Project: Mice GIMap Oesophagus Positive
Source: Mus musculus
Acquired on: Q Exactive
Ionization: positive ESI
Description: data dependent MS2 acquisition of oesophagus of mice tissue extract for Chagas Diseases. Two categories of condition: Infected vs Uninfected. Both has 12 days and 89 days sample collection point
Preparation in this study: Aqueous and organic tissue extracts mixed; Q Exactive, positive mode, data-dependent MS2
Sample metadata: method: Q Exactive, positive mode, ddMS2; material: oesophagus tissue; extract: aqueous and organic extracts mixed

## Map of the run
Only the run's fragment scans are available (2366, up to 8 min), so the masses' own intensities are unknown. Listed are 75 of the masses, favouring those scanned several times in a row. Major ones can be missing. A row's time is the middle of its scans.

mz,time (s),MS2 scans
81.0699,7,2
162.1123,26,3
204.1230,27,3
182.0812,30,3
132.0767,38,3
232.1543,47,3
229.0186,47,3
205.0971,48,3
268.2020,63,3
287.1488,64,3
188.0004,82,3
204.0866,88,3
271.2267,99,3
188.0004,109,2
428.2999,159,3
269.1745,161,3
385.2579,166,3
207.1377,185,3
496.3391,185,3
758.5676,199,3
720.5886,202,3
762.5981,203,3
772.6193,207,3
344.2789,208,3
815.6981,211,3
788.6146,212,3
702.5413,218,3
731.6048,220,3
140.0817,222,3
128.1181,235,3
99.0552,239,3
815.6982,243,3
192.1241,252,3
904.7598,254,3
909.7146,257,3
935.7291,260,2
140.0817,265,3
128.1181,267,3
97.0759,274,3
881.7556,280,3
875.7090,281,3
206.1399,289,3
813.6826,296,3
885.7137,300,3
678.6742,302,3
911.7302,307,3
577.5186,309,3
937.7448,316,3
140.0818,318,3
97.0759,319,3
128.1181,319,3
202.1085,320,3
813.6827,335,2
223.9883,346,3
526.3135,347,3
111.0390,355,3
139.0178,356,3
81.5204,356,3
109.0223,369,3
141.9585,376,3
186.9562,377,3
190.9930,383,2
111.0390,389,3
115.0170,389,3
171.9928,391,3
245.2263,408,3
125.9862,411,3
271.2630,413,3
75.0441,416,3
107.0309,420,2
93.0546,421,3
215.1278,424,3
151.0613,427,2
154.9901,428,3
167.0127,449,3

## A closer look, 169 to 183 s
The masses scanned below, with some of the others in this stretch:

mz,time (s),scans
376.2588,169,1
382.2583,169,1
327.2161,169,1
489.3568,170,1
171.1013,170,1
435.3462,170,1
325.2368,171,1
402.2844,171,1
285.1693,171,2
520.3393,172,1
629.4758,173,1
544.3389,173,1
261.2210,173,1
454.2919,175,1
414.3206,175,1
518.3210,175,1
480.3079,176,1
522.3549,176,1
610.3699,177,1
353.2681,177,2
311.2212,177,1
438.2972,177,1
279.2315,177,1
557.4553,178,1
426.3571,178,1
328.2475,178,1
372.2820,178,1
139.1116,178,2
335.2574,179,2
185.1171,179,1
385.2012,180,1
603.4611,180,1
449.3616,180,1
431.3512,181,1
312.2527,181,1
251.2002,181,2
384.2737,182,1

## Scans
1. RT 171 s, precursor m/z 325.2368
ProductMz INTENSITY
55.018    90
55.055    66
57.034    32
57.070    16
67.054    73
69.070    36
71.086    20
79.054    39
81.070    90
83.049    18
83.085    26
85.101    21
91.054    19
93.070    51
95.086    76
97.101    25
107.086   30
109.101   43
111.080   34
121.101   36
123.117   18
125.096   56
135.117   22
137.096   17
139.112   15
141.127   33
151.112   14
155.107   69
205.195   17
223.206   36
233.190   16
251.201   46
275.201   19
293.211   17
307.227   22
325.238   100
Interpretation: Ion formula C19H33O4+; adduct and structure open.
Peaks: 55.018: C3H3O+ | 55.055: C4H7+ | 57.034: C3H5O+ | 57.070: C4H9+ | 67.054: C5H7+ | 69.070: C5H9+ | 71.086: C5H11+ | 79.054: C6H7+ | 81.070: C6H9+ | 83.049: C5H7O+ | 83.085: C6H11+ | 85.101: C6H13+ | 91.054: C7H7+ | 93.070: C7H9+ | 95.086: C7H11+ | 97.101: C7H13+ | 107.086: C8H11+ | 109.101: C8H13+ | 111.080: C7H11O+ | 123.117: C9H15+ | 125.096: C8H13O+ | 135.117: C10H15+ (C9H18O4 lost) | 137.096: C9H13O+ (C10H20O3 lost) | 139.112: C9H15O+ (C10H18O3 lost) | 141.127: C9H17O+ (C10H16O3 lost) | 151.112: C10H15O+ (C9H18O3 lost) | 155.107: C9H15O2+ (C10H18O2 lost) | 205.195: C15H25+ (C4H8O4 lost) | 223.206: C15H27O+ (C4H6O3 lost) | 233.190: C16H25O+ (C3H8O3 lost) | 251.201: C16H27O2+ (C3H6O2 lost) | 275.201: C18H27O2+ | 293.211: C18H29O3+ (CH4O lost) | 307.227: C19H31O3+ (H2O lost) | 325.238: precursor

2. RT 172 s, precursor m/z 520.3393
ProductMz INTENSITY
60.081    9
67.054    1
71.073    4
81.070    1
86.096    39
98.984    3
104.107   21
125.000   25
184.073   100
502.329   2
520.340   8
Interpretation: Level 3: LPC 18:2 | C26H50NO7P | [M+H]+. Double-bond position and branching are not determined.
Peaks: 60.081: C3H10N+ | 86.096: C5H12N+ | 104.107: C5H14NO+ | 125.000: C2H6O4P+ | 184.073: C5H15NO4P+ | 520.340: precursor

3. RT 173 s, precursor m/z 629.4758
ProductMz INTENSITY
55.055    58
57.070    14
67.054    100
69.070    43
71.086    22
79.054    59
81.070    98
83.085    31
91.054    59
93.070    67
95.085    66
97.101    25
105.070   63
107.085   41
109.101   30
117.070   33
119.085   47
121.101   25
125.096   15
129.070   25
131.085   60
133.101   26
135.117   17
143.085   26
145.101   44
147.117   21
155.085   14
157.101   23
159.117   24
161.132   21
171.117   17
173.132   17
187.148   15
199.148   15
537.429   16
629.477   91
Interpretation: Tentative composition C39H65O6+. This ion alone may not settle the call.
Peaks: 55.055: C4H7+ | 57.070: C4H9+ | 67.054: C5H7+ | 69.070: C5H9+ | 71.086: C5H11+ | 79.054: C6H7+ | 81.070: C6H9+ | 83.085: C6H11+ | 91.054: C7H7+ | 93.070: C7H9+ | 95.085: C7H11+ | 97.101: C7H13+ | 105.070: C8H9+ | 107.085: C8H11+ | 109.101: C8H13+ | 117.070: C9H9+ | 119.085: C9H11+ | 125.096: C8H13O+ | 129.070: C10H9+ | 131.085: C10H11+ | 133.101: C10H13+ | 135.117: C10H15+ | 143.085: C11H11+ | 145.101: C11H13+ | 147.117: C11H15+ | 155.085: C12H11+ | 157.101: C12H13+ | 159.117: C12H15+ | 161.132: C12H17+ | 171.117: C13H15+ | 173.132: C13H17+ | 187.148: C14H19+ | 199.148: C15H19+ | 537.429: C36H57O3+ (C3H8O3 lost) | 629.477: precursor

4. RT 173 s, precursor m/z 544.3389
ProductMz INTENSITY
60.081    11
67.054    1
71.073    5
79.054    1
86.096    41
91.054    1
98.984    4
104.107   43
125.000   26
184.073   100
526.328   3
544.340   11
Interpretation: Tentative composition C26H52NNaO7P+. Likely class: Glycerophospholipids. This ion alone may not settle the call.
Peaks: 60.081: C3H10N+ | 86.096: C5H12N+ | 104.107: C5H14NO+ | 544.340: precursor

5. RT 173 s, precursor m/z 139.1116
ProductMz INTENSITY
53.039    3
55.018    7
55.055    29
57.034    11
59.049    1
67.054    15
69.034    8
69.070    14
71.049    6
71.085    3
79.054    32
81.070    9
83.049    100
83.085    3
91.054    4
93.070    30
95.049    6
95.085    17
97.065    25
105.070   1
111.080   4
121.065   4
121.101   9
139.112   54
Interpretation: Ion formula C9H15O+; adduct and structure open.
Peaks: 55.018: C3H3O+ (C6H12 lost) | 55.055: C4H7+ (C5H8O lost) | 57.034: C3H5O+ (C6H10 lost) | 67.054: C5H7+ (C4H8O lost) | 69.034: C4H5O+ (C5H10 lost) | 69.070: C5H9+ (C4H6O lost) | 71.049: C4H7O+ (C5H8 lost) | 79.054: C6H7+ (C3H8O lost) | 81.070: C6H9+ (C3H6O lost) | 83.049: C5H7O+ (C4H8 lost) | 91.054: C7H7+ | 93.070: C7H9+ (C2H6O lost) | 95.049: C6H7O+ (C3H8 lost) | 95.085: C7H11+ (C2H4O lost) | 97.065: C6H9O+ (C3H6 lost) | 139.112: precursor

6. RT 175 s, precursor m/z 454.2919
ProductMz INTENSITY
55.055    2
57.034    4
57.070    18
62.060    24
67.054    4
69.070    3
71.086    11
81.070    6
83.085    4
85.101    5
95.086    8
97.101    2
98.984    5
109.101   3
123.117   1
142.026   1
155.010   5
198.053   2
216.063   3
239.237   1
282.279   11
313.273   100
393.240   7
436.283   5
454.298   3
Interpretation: [M+H]+ of LPE 16:0, C21H44NO7P (rule-based lipid annotation). Branching and the place of the chain on the backbone are not determined.
Peaks: 57.070: C4H9+ | 62.060: C2H8NO+ | 71.086: C5H11+ | 81.070: C6H9+ | 85.101: C6H13+ | 95.086: C7H11+ | 98.984: H4O4P+ | 155.010: C3H8O5P+ | 282.279: C18H36NO+ (C3H9O6P lost) | 313.273: C19H37O3+ (C2H8NO4P lost) | 393.240: C19H38O6P+ (C2H7NO lost) | 436.283: C21H43NO6P+ (H2O lost)

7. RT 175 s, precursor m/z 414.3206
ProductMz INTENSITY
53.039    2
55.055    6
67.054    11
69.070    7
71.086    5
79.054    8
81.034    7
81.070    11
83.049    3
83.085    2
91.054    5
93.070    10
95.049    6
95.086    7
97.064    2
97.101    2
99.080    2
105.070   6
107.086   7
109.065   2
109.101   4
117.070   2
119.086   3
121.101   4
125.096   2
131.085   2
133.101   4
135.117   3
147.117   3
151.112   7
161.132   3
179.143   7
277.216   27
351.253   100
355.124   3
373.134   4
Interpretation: Tentative composition C23H44NO5+. A better scan would help confirm this.
Peaks: 55.055: C4H7+ | 67.054: C5H7+ | 69.070: C5H9+ | 71.086: C5H11+ | 79.054: C6H7+ | 81.034: C5H5O+ | 81.070: C6H9+ | 91.054: C7H7+ | 93.070: C7H9+ | 95.049: C6H7O+ | 95.086: C7H11+ | 105.070: C8H9+ | 107.086: C8H11+ | 133.101: C10H13+ | 151.112: C10H15O+ | 179.143: C12H19O+ | 351.253: C21H35O4+

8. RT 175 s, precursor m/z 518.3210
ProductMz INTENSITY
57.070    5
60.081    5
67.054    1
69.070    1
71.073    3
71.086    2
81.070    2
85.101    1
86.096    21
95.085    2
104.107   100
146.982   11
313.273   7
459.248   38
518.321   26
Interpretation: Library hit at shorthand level: LPC 16:0 | C24H50NO7P | [M+Na]+. The spectrum gives chain length, not branching or attachment site. Belongs to lysophosphatidylcholine.
Peaks: 57.070: C4H9+ | 60.081: C3H10N+ | 71.086: C5H11+ | 86.096: C5H12N+ | 95.085: C7H11+ | 104.107: C5H14NO+ | 146.982: C2H5NaO4P+ | 313.273: C19H37O3+ | 459.248: C21H41NaO7P+ (C3H9N lost) | 518.321: precursor

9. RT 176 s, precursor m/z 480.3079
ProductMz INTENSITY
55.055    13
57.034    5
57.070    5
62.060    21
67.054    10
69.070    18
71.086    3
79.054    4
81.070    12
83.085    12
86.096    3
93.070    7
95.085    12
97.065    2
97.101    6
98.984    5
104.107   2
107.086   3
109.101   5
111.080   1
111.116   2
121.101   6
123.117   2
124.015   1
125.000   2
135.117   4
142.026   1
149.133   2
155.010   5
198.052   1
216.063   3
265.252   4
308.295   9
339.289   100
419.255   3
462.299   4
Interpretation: LPE 18:1, C23H46NO7P, [M+H]+; lysophosphatidylethanolamine by its class-specific fragments. Double-bond position and branching are not determined.
Peaks: 55.055: C4H7+ | 57.034: C3H5O+ | 57.070: C4H9+ | 62.060: C2H8NO+ | 67.054: C5H7+ | 69.070: C5H9+ | 79.054: C6H7+ | 81.070: C6H9+ | 83.085: C6H11+ | 93.070: C7H9+ | 95.085: C7H11+ | 97.101: C7H13+ | 98.984: H4O4P+ | 109.101: C8H13+ | 135.117: C10H15+ | 155.010: C3H8O5P+ | 308.295: C20H38NO+ (C3H9O6P lost) | 339.289: C21H39O3+ (C2H8NO4P lost) | 462.299: C23H45NO6P+ (H2O lost)

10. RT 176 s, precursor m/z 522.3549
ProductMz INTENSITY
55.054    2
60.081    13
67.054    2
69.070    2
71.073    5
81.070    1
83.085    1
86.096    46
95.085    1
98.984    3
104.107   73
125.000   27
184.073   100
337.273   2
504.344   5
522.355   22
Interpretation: Level 3: LPC 18:1 | C26H52NO7P | [M+H]+. Double-bond position and branching are not determined.
Peaks: 60.081: C3H10N+ | 86.096: C5H12N+ | 104.107: C5H14NO+ | 125.000: C2H6O4P+ | 184.073: C5H15NO4P+ | 504.344: C26H51NO6P+ (H2O lost) | 522.355: precursor

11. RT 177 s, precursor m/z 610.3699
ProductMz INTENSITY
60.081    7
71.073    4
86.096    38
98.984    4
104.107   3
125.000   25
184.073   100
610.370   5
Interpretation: Tentatively the lipid PC 21:1;O2 (C29H56NO10P, [M+H]+).
Peaks: 60.081: C3H10N+ | 86.096: C5H12N+ | 125.000: C2H6O4P+ | 184.073: C5H15NO4P+ | 610.370: precursor

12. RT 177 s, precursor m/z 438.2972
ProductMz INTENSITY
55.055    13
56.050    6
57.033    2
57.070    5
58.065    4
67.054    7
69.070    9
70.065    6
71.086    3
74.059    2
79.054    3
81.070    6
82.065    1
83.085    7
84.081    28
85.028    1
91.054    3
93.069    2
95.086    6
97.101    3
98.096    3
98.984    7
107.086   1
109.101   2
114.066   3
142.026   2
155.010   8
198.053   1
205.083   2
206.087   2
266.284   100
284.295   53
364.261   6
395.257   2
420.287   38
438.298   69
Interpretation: C21H44NO6P, [M+H]+: LPE O-16:1 or an isomer (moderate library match). Compound class: ether lysophosphatidylethanolamine.
Peaks: 79.054: C6H7+ | 81.070: C6H9+ | 83.085: C6H11+ | 84.081: C5H10N+ | 95.086: C7H11+ | 97.101: C7H13+ | 98.096: C6H12N+ | 98.984: H4O4P+ | 142.026: C2H9NO4P+ | 155.010: C3H8O5P+ | 198.053: C5H13NO5P+ | 266.284: C18H36N+ (C3H9O6P lost) | 284.295: C18H38NO+ (C3H7O5P lost) | 364.261: C18H39NO4P+ (C3H6O2 lost) | 420.287: C21H43NO5P+ (H2O lost) | 438.298: precursor

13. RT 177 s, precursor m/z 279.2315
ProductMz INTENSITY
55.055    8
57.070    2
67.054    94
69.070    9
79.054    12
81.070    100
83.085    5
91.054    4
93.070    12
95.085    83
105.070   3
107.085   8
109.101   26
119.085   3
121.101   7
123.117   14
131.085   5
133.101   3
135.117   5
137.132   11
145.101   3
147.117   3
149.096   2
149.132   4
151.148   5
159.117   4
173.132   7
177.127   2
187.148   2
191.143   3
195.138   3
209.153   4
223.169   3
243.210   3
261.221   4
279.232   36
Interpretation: Ion formula C18H31O2+; adduct and structure open. Likely class: Fatty Acyls.
Peaks: 55.055: C4H7+ | 67.054: C5H7+ | 69.070: C5H9+ | 79.054: C6H7+ | 81.070: C6H9+ (C12H22O2 lost) | 83.085: C6H11+ (C12H20O2 lost) | 93.070: C7H9+ (C11H22O2 lost) | 95.085: C7H11+ (C11H20O2 lost) | 107.085: C8H11+ (C10H20O2 lost) | 109.101: C8H13+ (C10H18O2 lost) | 123.117: C9H15+ (C9H16O2 lost) | 131.085: C10H11+ | 135.117: C10H15+ (C8H16O2 lost) | 137.132: C10H17+ (C8H14O2 lost) | 149.132: C11H17+ (C7H14O2 lost) | 151.148: C11H19+ (C7H12O2 lost) | 209.153: C13H21O2+ (C5H10 lost) | 279.232: precursor

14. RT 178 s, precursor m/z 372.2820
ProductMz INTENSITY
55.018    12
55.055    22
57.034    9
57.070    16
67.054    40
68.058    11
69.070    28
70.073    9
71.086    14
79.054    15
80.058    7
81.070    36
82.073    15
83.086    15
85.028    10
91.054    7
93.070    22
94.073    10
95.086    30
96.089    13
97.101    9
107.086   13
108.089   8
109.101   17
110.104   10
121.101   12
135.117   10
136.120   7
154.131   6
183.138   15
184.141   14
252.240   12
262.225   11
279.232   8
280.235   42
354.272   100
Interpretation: Ion formula C21H39O5+; adduct and structure open. What was isolated is the M+1 isotope of that ion.

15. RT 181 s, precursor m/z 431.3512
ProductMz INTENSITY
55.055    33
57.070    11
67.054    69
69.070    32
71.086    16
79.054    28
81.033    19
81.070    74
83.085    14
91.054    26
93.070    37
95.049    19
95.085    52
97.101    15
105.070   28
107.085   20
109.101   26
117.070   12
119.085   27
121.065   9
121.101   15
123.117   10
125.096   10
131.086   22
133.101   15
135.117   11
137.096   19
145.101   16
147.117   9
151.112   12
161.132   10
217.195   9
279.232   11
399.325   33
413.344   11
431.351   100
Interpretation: Ion formula C28H47O3+; adduct and structure open.
Peaks: 55.055: C4H7+ | 57.070: C4H9+ | 67.054: C5H7+ | 69.070: C5H9+ | 71.086: C5H11+ | 79.054: C6H7+ | 81.033: C5H5O+ | 81.070: C6H9+ | 83.085: C6H11+ | 91.054: C7H7+ | 93.070: C7H9+ | 95.049: C6H7O+ | 95.085: C7H11+ | 97.101: C7H13+ | 105.070: C8H9+ | 107.085: C8H11+ | 109.101: C8H13+ | 117.070: C9H9+ | 119.085: C9H11+ | 121.065: C8H9O+ | 123.117: C9H15+ | 125.096: C8H13O+ | 131.086: C10H11+ | 133.101: C10H13+ | 135.117: C10H15+ | 137.096: C9H13O+ | 145.101: C11H13+ | 147.117: C11H15+ | 151.112: C10H15O+ | 161.132: C12H17+ | 217.195: C16H25+ | 279.232: C18H31O2+ (C10H16O lost) | 399.325: C27H43O2+ (CH4O lost) | 431.351: precursor

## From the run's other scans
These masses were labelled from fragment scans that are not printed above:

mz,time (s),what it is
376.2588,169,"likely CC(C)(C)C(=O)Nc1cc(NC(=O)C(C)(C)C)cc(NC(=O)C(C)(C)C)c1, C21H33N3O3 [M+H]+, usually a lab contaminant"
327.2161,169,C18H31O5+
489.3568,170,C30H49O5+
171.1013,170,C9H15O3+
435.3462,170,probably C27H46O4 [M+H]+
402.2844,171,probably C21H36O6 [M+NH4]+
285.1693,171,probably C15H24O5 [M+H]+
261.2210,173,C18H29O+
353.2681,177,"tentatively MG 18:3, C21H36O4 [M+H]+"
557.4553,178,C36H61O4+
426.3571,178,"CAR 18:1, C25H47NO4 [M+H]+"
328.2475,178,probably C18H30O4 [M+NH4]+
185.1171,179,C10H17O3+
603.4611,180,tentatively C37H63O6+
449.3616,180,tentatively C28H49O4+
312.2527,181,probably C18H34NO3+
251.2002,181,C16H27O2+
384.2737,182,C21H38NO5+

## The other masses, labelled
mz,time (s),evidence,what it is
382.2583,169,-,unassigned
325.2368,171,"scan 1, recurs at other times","C19H33O4+ (perhaps background, or a peak's tail)"
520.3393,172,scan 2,"LPC 18:2, C26H50NO7P [M+H]+"
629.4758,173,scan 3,tentatively C39H65O6+
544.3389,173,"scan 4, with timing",probably [M+Na]+ of the molecule that gives 522.3549 (LPC 18:1)
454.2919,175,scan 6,"LPE 16:0, C21H44NO7P [M+H]+"
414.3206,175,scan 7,tentatively C23H44NO5+
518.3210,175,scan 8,"putatively LPC 16:0, C24H50NO7P [M+Na]+"
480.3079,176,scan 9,"LPE 18:1, C23H46NO7P [M+H]+"
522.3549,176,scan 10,"LPC 18:1, C26H52NO7P [M+H]+"
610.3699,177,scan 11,"tentatively PC 21:1;O2, C29H56NO10P [M+H]+"
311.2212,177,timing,probably [M+H]+ of the molecule that gives 328.2475 (C18H30O4)
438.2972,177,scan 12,"tentatively LPE O-16:1 or an isomer, C21H44NO6P [M+H]+"
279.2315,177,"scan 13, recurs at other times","C18H31O2+ (perhaps background, or a peak's tail)"
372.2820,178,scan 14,perhaps an isotope peak of C21H39O5+
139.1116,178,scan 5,C9H15O+
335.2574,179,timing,probably [M+H-H2O]+ of the molecule that gives 353.2681 (tentatively MG 18:3)
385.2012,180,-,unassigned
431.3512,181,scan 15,C28H47O3+

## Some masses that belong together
- At 176 s, 2 masses probably come from one molecule, LPC 18:1 (C26H52NO7P): 522.3549 [M+H]+ and 544.3389 [M+Na]+.
- At 177 s, 2 masses probably come from one molecule, tentatively MG 18:3 (C21H36O4): 353.2681 [M+H]+ and 335.2574 [M+H-H2O]+.
- At 178 s, 2 masses probably come from one molecule, C18H30O4: 328.2475 [M+NH4]+ and 311.2212 [M+H]+.